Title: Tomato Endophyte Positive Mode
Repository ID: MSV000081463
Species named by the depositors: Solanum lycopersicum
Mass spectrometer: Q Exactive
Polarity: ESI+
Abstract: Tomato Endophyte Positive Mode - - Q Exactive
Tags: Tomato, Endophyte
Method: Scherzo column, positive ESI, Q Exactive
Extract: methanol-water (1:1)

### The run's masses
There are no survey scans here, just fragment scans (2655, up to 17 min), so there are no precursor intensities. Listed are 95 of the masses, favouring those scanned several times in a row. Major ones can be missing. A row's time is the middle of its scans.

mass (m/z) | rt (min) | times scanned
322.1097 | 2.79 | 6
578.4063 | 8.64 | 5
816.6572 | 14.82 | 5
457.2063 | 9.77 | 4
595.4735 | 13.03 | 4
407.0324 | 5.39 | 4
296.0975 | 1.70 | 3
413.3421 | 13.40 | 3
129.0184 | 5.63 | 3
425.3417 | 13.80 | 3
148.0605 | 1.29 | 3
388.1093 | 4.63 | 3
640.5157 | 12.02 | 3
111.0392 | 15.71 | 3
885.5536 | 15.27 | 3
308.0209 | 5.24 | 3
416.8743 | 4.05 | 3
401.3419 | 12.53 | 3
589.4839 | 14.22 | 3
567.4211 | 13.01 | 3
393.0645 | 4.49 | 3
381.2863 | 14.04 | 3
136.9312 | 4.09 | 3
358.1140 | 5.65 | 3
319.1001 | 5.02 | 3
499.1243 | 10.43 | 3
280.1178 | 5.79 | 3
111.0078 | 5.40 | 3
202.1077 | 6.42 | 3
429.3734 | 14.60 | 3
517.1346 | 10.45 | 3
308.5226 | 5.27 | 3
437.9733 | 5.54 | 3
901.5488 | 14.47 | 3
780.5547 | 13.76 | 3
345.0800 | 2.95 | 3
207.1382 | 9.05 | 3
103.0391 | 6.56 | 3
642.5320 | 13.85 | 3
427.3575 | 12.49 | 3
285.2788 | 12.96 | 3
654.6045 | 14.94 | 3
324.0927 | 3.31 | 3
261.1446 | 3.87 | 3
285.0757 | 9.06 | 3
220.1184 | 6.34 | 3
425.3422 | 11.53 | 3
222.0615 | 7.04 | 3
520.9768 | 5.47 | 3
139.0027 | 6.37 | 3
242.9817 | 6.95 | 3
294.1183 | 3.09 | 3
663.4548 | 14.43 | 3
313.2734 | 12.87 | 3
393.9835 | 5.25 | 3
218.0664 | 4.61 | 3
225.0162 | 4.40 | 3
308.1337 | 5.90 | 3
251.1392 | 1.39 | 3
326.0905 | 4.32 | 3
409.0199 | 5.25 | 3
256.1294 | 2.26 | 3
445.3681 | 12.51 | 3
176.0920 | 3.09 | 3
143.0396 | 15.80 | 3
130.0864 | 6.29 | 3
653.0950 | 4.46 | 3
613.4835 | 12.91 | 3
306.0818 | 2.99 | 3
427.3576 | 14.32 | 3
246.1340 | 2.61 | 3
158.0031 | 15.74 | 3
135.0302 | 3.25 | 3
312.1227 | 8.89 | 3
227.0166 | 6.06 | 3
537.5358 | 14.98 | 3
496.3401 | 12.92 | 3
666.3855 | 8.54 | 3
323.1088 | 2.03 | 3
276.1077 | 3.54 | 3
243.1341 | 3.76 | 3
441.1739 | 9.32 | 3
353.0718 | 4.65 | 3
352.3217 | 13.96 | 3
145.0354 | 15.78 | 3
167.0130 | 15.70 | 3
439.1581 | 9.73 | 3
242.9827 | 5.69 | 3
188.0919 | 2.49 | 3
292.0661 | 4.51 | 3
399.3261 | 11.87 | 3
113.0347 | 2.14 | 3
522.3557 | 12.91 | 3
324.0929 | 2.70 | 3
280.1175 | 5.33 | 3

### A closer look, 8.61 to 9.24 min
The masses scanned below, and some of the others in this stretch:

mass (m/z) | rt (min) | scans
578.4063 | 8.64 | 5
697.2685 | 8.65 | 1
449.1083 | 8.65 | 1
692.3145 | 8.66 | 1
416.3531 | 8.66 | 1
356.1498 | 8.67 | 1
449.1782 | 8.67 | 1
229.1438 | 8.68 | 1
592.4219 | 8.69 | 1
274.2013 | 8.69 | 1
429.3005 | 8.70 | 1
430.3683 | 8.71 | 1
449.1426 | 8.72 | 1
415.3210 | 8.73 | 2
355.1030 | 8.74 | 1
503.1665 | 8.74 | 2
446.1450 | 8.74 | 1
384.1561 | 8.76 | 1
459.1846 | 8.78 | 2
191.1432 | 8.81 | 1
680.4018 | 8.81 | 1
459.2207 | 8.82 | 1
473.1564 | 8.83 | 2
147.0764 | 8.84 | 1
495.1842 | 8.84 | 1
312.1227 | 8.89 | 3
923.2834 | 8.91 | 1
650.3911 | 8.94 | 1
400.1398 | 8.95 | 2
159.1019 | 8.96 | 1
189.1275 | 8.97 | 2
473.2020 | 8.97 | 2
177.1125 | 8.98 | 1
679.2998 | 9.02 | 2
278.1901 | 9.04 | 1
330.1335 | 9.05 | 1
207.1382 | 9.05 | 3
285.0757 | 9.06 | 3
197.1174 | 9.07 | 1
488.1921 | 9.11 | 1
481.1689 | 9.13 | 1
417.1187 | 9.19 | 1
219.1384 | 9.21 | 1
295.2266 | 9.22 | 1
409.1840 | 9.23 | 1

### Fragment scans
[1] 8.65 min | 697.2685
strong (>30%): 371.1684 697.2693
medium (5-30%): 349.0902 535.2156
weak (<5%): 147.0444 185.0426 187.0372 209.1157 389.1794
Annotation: Ion C31H46NaO16+, likely [M+Na]+ of C31H46O16; structure open. (p = 0.99). Class: Fatty Acyls.
Assigned peaks: 697.2693 precursor; 535.2156 C25H36NaO11+; 371.1684 C16H28NaO8+; 349.0902 C15H18NaO8+; 187.0372 C9H8NaO3+; 147.0444 C9H7O2+

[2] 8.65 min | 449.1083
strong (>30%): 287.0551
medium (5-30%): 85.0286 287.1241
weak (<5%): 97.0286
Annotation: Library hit: Kaempferol-3-O-glucoside; C21H20O11; [M+H]+; O=c1c(OC2OC(CO)C(O)C(O)C2O)c(-c2ccc(O)cc2)oc2cc(O)cc(O)c12. Alternative with the same formula: Kaempferol-4'-glucoside (O=c1c(O)c(-c2ccc(OC3OC(CO)C(O)C(O)C3O)cc2)oc2cc(O)cc(O)c12). Belongs to Flavonoids.
Assigned peaks: 287.0551 C15H11O6+; 97.0286 C5H5O2+; 85.0286 C4H5O2+

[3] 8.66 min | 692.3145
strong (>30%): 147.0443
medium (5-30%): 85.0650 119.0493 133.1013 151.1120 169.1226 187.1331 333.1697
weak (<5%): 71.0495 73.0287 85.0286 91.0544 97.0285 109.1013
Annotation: Appears at about the same time as scan 1, and together they fit one molecule, C31H46O16, as [M+Na]+ there and [M+NH4]+ here. That would make the ion C31H50NO16+.
Assigned peaks: 333.1697 C19H25O5+; 187.1331 C10H19O3+; 169.1226 C10H17O2+; 151.1120 C10H15O+; 147.0443 C9H7O2+; 133.1013 C10H13+; 119.0493 C8H7O+; 85.0650 C5H9O+; 85.0286 C4H5O2+

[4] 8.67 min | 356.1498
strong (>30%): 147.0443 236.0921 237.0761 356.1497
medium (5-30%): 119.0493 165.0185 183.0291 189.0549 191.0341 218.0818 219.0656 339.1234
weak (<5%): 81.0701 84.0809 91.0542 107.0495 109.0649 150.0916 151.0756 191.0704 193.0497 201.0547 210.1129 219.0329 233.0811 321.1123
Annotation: The ion is C20H22NO5+. (p = 1.00).
Assigned peaks: 356.1497 precursor; 339.1234 C20H19O5+ (loss of NH3); 237.0761 C12H13O5+; 236.0921 C12H14NO4+; 219.0656 C12H11O4+; 218.0818 C12H12NO3+; 210.1129 C11H16NO3+; 191.0341 C10H7O4+; 189.0549 C11H9O3+; 183.0291 C8H7O5+; 165.0185 C8H5O4+; 151.0756 C9H11O2+; 150.0916 C9H12NO+; 147.0443 C9H7O2+; 119.0493 C8H7O+

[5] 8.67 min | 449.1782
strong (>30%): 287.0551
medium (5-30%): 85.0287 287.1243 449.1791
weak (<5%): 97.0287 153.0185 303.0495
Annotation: Ion C21H30NaO9+, likely [M+Na]+ of C21H30O9; structure open.

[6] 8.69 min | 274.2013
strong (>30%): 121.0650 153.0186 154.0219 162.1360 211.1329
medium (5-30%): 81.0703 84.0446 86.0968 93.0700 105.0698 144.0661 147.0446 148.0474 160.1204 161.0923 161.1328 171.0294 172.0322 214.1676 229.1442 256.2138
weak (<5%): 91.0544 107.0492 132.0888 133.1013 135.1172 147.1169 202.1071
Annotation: Best ion formula, uncertain: C14H28NO4+. (p = 0.53).
Assigned peaks: 229.1442 C12H21O4+ (loss of C2H7N); 211.1329 C12H19O3+; 202.1071 C9H16NO4+ (loss of C5H12); 161.1328 C12H17+; 147.1169 C11H15+; 135.1172 C10H15+; 133.1013 C10H13+; 121.0650 C8H9O+; 107.0492 C7H7O+; 105.0698 C8H9+; 93.0700 C7H9+; 91.0544 C7H7+; 81.0703 C6H9+

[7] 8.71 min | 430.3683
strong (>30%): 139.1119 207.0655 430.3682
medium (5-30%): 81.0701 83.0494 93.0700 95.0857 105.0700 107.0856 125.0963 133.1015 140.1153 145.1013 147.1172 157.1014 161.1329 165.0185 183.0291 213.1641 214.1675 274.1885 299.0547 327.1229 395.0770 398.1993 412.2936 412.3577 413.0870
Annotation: The ion is C28H48NO2+. A better scan would help confirm this.

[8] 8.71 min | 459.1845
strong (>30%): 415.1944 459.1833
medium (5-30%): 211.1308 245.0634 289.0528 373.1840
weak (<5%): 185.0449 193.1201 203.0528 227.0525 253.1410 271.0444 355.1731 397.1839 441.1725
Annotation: Ion C19H32NaO11+, likely [M+Na]+ of C19H32O11; structure open. (p = 0.86).
Assigned peaks: 459.1833 precursor; 441.1725 C19H30NaO10+ (loss of H2O); 415.1944 C18H32NaO9+ (loss of CO2); 397.1839 C18H30NaO8+ (loss of CH2O3); 373.1840 C16H30NaO8+ (loss of C3H2O3); 289.0528 C9H14NaO9+; 245.0634 C8H14NaO7+; 211.1308 C10H20NaO3+; 203.0528 C6H12NaO6+

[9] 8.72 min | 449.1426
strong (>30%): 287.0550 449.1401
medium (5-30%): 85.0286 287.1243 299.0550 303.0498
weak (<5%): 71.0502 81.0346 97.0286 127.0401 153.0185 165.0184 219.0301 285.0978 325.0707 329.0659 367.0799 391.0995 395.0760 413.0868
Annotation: Best ion formula, uncertain: C20H26NaO10+. This spectrum alone may not be enough to confirm it.

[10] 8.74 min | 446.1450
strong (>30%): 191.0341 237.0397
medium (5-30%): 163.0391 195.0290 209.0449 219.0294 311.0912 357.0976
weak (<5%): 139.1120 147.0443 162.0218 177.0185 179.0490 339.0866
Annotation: Best ion formula, uncertain: C22H24NO9+. (p = 0.76).
Assigned peaks: 357.0976 C19H17O7+ (loss of C3H7NO2); 339.0866 C19H15O6+; 311.0912 C18H15O5+; 237.0397 C11H9O6+; 219.0294 C11H7O5+; 209.0449 C10H9O5+; 195.0290 C9H7O5+; 191.0341 C10H7O4+; 163.0391 C9H7O3+

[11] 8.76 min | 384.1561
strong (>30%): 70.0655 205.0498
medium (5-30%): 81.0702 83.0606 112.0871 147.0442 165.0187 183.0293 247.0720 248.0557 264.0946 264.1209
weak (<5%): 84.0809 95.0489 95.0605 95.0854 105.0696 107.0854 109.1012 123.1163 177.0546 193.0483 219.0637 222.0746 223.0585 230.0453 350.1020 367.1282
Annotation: Ranked ion formulas (unconfirmed): C20H22N3O5+, score 0.90. If right, neutral C20H21N3O5, [M+H]+. If C20H22N3O5+: peaks explained: 367.1282 C20H19N2O5+, 248.0557 C12H10NO5+, 247.0720 C12H11N2O4+, 230.0453 C12H8NO4+, 205.0498 C11H9O4+, 183.0293 C8H7O5+, 177.0546 C10H9O3+, 165.0187 C8H5O4+, 147.0442 C9H7O2+, 112.0871 C5H10N3+, 83.0606 C4H7N2+, 81.0702 C6H9+, 70.0655 C4H8N+.

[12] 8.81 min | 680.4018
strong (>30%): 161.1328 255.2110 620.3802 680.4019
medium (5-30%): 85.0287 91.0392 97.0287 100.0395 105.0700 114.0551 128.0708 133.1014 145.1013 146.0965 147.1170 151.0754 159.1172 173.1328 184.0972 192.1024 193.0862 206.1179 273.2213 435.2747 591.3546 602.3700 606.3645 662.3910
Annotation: Losses from the precursor: C2H4O2 to 620.3802. Ranked ion formulas (unconfirmed): C36H58NO11+, score 0.80. If C36H58NO11+: fragments: 662.3910 C36H56NO10+, 620.3802 C34H54NO9+, 606.3645 C33H52NO9+, 602.3700 C34H52NO8+, 591.3546 C33H51O9+, 435.2747 C25H39O6+, 273.2213 C19H29O+, 255.2110 C19H27+, 206.1179 C12H16NO2+, 193.0862 C11H13O3+, 192.1024 C11H14NO2+, 184.0972 C9H14NO3+, 173.1328 C13H17+, 161.1328 C12H17+, 159.1172 C12H15+, 151.0754 C9H11O2+, 147.1170 C11H15+, 146.0965 C10H12N+, 145.1013 C11H13+, 133.1014 C10H13+, 128.0708 C6H10NO2+, 114.0551 C5H8NO2+, 105.0700 C8H9+, 100.0395 C4H6NO2+, 97.0287 C5H5O2+, 91.0392 C3H7O3+, 85.0287 C4H5O2+.

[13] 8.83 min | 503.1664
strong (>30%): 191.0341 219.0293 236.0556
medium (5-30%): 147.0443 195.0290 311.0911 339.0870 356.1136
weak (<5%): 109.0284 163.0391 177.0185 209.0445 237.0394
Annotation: Ion C24H27N2O10+, likely [M+H]+ of C24H26N2O10; structure open. A better scan would help confirm this. (p = 0.83).
Assigned peaks: 356.1136 C19H18NO6+; 339.0870 C19H15O6+; 311.0911 C18H15O5+; 236.0556 C11H10NO5+; 219.0293 C11H7O5+; 195.0290 C9H7O5+; 191.0341 C10H7O4+; 163.0391 C9H7O3+; 147.0443 C9H7O2+

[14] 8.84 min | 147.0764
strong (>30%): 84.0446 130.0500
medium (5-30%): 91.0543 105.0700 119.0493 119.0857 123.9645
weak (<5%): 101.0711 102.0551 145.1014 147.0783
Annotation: Likely Glutamine, NC(=O)CCC(N)C(=O)O or a close isomer (C5H10N2O3, [M+H]+). (p = 0.73). Class: Carboxylic acids and derivatives.
Assigned peaks: 147.0783 precursor; 130.0500 C5H8NO3+ (loss of NH3); 101.0711 C4H9N2O+ (loss of CH2O2); 84.0446 C4H6NO+ (loss of CH5NO2)
Possible structures for C5H10N2O3 [M+H]+ (probability): Glutamine, NC(=O)CCC(N)C(=O)O (0.45); other (0.55)

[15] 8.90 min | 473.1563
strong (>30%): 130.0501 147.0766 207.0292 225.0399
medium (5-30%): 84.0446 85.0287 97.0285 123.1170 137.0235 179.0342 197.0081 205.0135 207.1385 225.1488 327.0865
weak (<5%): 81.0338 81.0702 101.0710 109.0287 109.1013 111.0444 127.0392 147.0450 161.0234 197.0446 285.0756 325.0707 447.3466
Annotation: Best ion formula, uncertain: C23H25N2O9+. (p = 0.59).
Assigned peaks: 327.0865 C18H15O6+; 325.0707 C18H13O6+; 225.0399 C10H9O6+; 207.1385 C13H19O2+; 207.0292 C10H7O5+; 197.0081 C8H5O6+; 179.0342 C9H7O4+; 147.0766 C5H11N2O3+; 137.0235 C7H5O3+; 130.0501 C5H8NO3+; 127.0392 C6H7O3+; 123.1170 C9H15+; 111.0444 C6H7O2+; 109.0287 C6H5O2+; 97.0285 C5H5O2+; 85.0287 C4H5O2+; 84.0446 C4H6NO+

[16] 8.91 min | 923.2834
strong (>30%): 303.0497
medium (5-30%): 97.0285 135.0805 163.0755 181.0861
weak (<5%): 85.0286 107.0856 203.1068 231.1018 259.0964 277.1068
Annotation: Best ion formula, uncertain: C42H51O23+. (p = 0.66).
Assigned peaks: 303.0497 C15H11O7+; 231.1018 C14H15O3+; 181.0861 C10H13O3+; 163.0755 C10H11O2+; 135.0805 C9H11O+; 107.0856 C8H11+; 97.0285 C5H5O2+

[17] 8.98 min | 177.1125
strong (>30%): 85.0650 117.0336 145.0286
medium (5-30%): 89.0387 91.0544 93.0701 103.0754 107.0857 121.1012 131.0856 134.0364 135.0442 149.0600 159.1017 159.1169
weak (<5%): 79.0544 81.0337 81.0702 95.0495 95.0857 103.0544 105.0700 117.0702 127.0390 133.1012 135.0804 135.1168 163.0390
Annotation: Ion C8H17O4+, likely [M+H]+ of C8H16O4; structure open. Much of the strong signal is not assigned to this ion.

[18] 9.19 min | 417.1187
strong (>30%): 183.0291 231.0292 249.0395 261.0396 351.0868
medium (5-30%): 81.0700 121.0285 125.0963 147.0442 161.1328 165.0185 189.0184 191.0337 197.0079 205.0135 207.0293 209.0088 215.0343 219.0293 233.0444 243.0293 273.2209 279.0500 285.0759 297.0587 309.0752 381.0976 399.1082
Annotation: Ion C21H21O9+, likely [M+H]+ of C21H20O9; structure open. (p = 0.78).
Assigned peaks: 399.1082 C21H19O8+ (loss of H2O); 381.0976 C21H17O7+ (loss of 2 H2O); 351.0868 C20H15O6+; 309.0752 C18H13O5+; 285.0759 C16H13O5+; 279.0500 C13H11O7+; 261.0396 C13H9O6+; 249.0395 C12H9O6+; 243.0293 C13H7O5+; 233.0444 C12H9O5+; 231.0292 C12H7O5+; 219.0293 C11H7O5+; 215.0343 C12H7O4+; 209.0088 C9H5O6+; 207.0293 C10H7O5+; 197.0079 C8H5O6+; 191.0337 C10H7O4+; 183.0291 C8H7O5+; 165.0185 C8H5O4+; 147.0442 C9H7O2+; 125.0963 C8H13O+; 121.0285 C7H5O2+; 81.0700 C6H9+

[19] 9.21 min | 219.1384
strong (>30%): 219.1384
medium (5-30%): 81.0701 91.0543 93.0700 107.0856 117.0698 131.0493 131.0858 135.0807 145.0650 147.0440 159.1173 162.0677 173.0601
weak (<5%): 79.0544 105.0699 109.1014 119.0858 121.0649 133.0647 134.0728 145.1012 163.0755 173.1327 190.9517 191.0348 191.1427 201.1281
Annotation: The ion is C14H19O2+. (p = 0.99).
Assigned peaks: 219.1384 precursor; 201.1281 C14H17O+ (loss of H2O); 191.1427 C13H19O+ (loss of CO); 173.1327 C13H17+ (loss of CH2O2); 163.0755 C10H11O2+ (loss of C4H8); 162.0677 C10H10O2+•; 159.1173 C12H15+ (loss of C2H4O2); 147.0440 C9H7O2+ (loss of C5H12); 145.1012 C11H13+ (loss of C3H6O2); 145.0650 C10H9O+ (loss of C4H10O); 135.0807 C9H11O+ (loss of C5H8O); 134.0728 C9H10O+•; 133.0647 C9H9O+ (loss of C5H10O); 131.0858 C10H11+ (loss of C4H8O2); 131.0493 C9H7O+ (loss of C5H12O); 121.0649 C8H9O+ (loss of C6H10O); 119.0858 C9H11+; 117.0698 C9H9+; 109.1014 C8H13+; 107.0856 C8H11+; 105.0699 C8H9+; 93.0700 C7H9+; 91.0543 C7H7+; 81.0701 C6H9+; 79.0544 C6H7+

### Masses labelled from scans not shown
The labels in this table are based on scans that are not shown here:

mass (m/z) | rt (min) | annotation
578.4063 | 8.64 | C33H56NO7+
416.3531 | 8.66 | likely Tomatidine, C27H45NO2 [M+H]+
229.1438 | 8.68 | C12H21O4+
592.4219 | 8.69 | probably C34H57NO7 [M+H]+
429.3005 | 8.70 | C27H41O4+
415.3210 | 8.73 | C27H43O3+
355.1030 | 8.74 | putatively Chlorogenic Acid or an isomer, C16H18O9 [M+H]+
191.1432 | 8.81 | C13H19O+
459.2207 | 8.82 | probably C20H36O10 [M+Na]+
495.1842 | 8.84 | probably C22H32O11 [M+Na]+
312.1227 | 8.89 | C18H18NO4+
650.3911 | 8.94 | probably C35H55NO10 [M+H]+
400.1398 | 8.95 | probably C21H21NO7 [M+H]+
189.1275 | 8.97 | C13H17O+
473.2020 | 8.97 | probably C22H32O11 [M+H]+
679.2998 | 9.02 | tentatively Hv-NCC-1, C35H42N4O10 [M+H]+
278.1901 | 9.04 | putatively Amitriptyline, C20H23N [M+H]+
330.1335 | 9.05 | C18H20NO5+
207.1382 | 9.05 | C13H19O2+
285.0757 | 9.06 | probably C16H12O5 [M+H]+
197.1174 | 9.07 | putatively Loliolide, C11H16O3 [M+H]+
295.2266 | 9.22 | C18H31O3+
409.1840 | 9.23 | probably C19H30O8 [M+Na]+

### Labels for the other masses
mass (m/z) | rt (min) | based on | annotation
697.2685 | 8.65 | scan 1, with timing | probably [M+Na]+ of the molecule that gives 692.3145 (C31H46O16)
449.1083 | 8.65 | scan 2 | putatively Kaempferol-3-O-glucoside or an isomer, C21H20O11 [M+H]+
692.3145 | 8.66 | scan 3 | probably C31H46O16 [M+NH4]+
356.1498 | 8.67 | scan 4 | C20H22NO5+
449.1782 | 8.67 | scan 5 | probably C21H30O9 [M+Na]+
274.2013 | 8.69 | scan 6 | tentatively C14H28NO4+
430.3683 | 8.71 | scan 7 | probably C28H48NO2+
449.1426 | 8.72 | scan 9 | tentatively C20H26NaO10+
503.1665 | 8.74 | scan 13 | probably C24H26N2O10 [M+H]+
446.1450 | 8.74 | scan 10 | tentatively C22H24NO9+
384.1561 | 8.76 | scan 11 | not assigned
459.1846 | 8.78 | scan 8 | probably C19H32O11 [M+Na]+
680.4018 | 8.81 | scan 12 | not assigned
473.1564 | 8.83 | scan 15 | tentatively C23H25N2O9+
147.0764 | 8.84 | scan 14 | likely Glutamine or an isomer, C5H10N2O3 [M+H]+
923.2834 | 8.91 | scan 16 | tentatively C42H51O23+
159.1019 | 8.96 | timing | probably [M+H-H2O]+ of the molecule that gives 177.1125 (C8H16O4)
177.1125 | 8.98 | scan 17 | probably C8H16O4 [M+H]+ (the spectrum may be mixed)
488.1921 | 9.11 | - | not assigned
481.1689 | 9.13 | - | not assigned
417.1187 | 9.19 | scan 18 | probably C21H20O9 [M+H]+
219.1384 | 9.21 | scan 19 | C14H19O2+

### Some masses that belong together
- At 8.66 min, 2 masses probably come from one molecule, C31H46O16: 692.3145 [M+NH4]+ and 697.2685 [M+Na]+.
- At 8.98 min, 2 masses probably come from one molecule, C8H16O4: 177.1125 [M+H]+ and 159.1019 [M+H-H2O]+.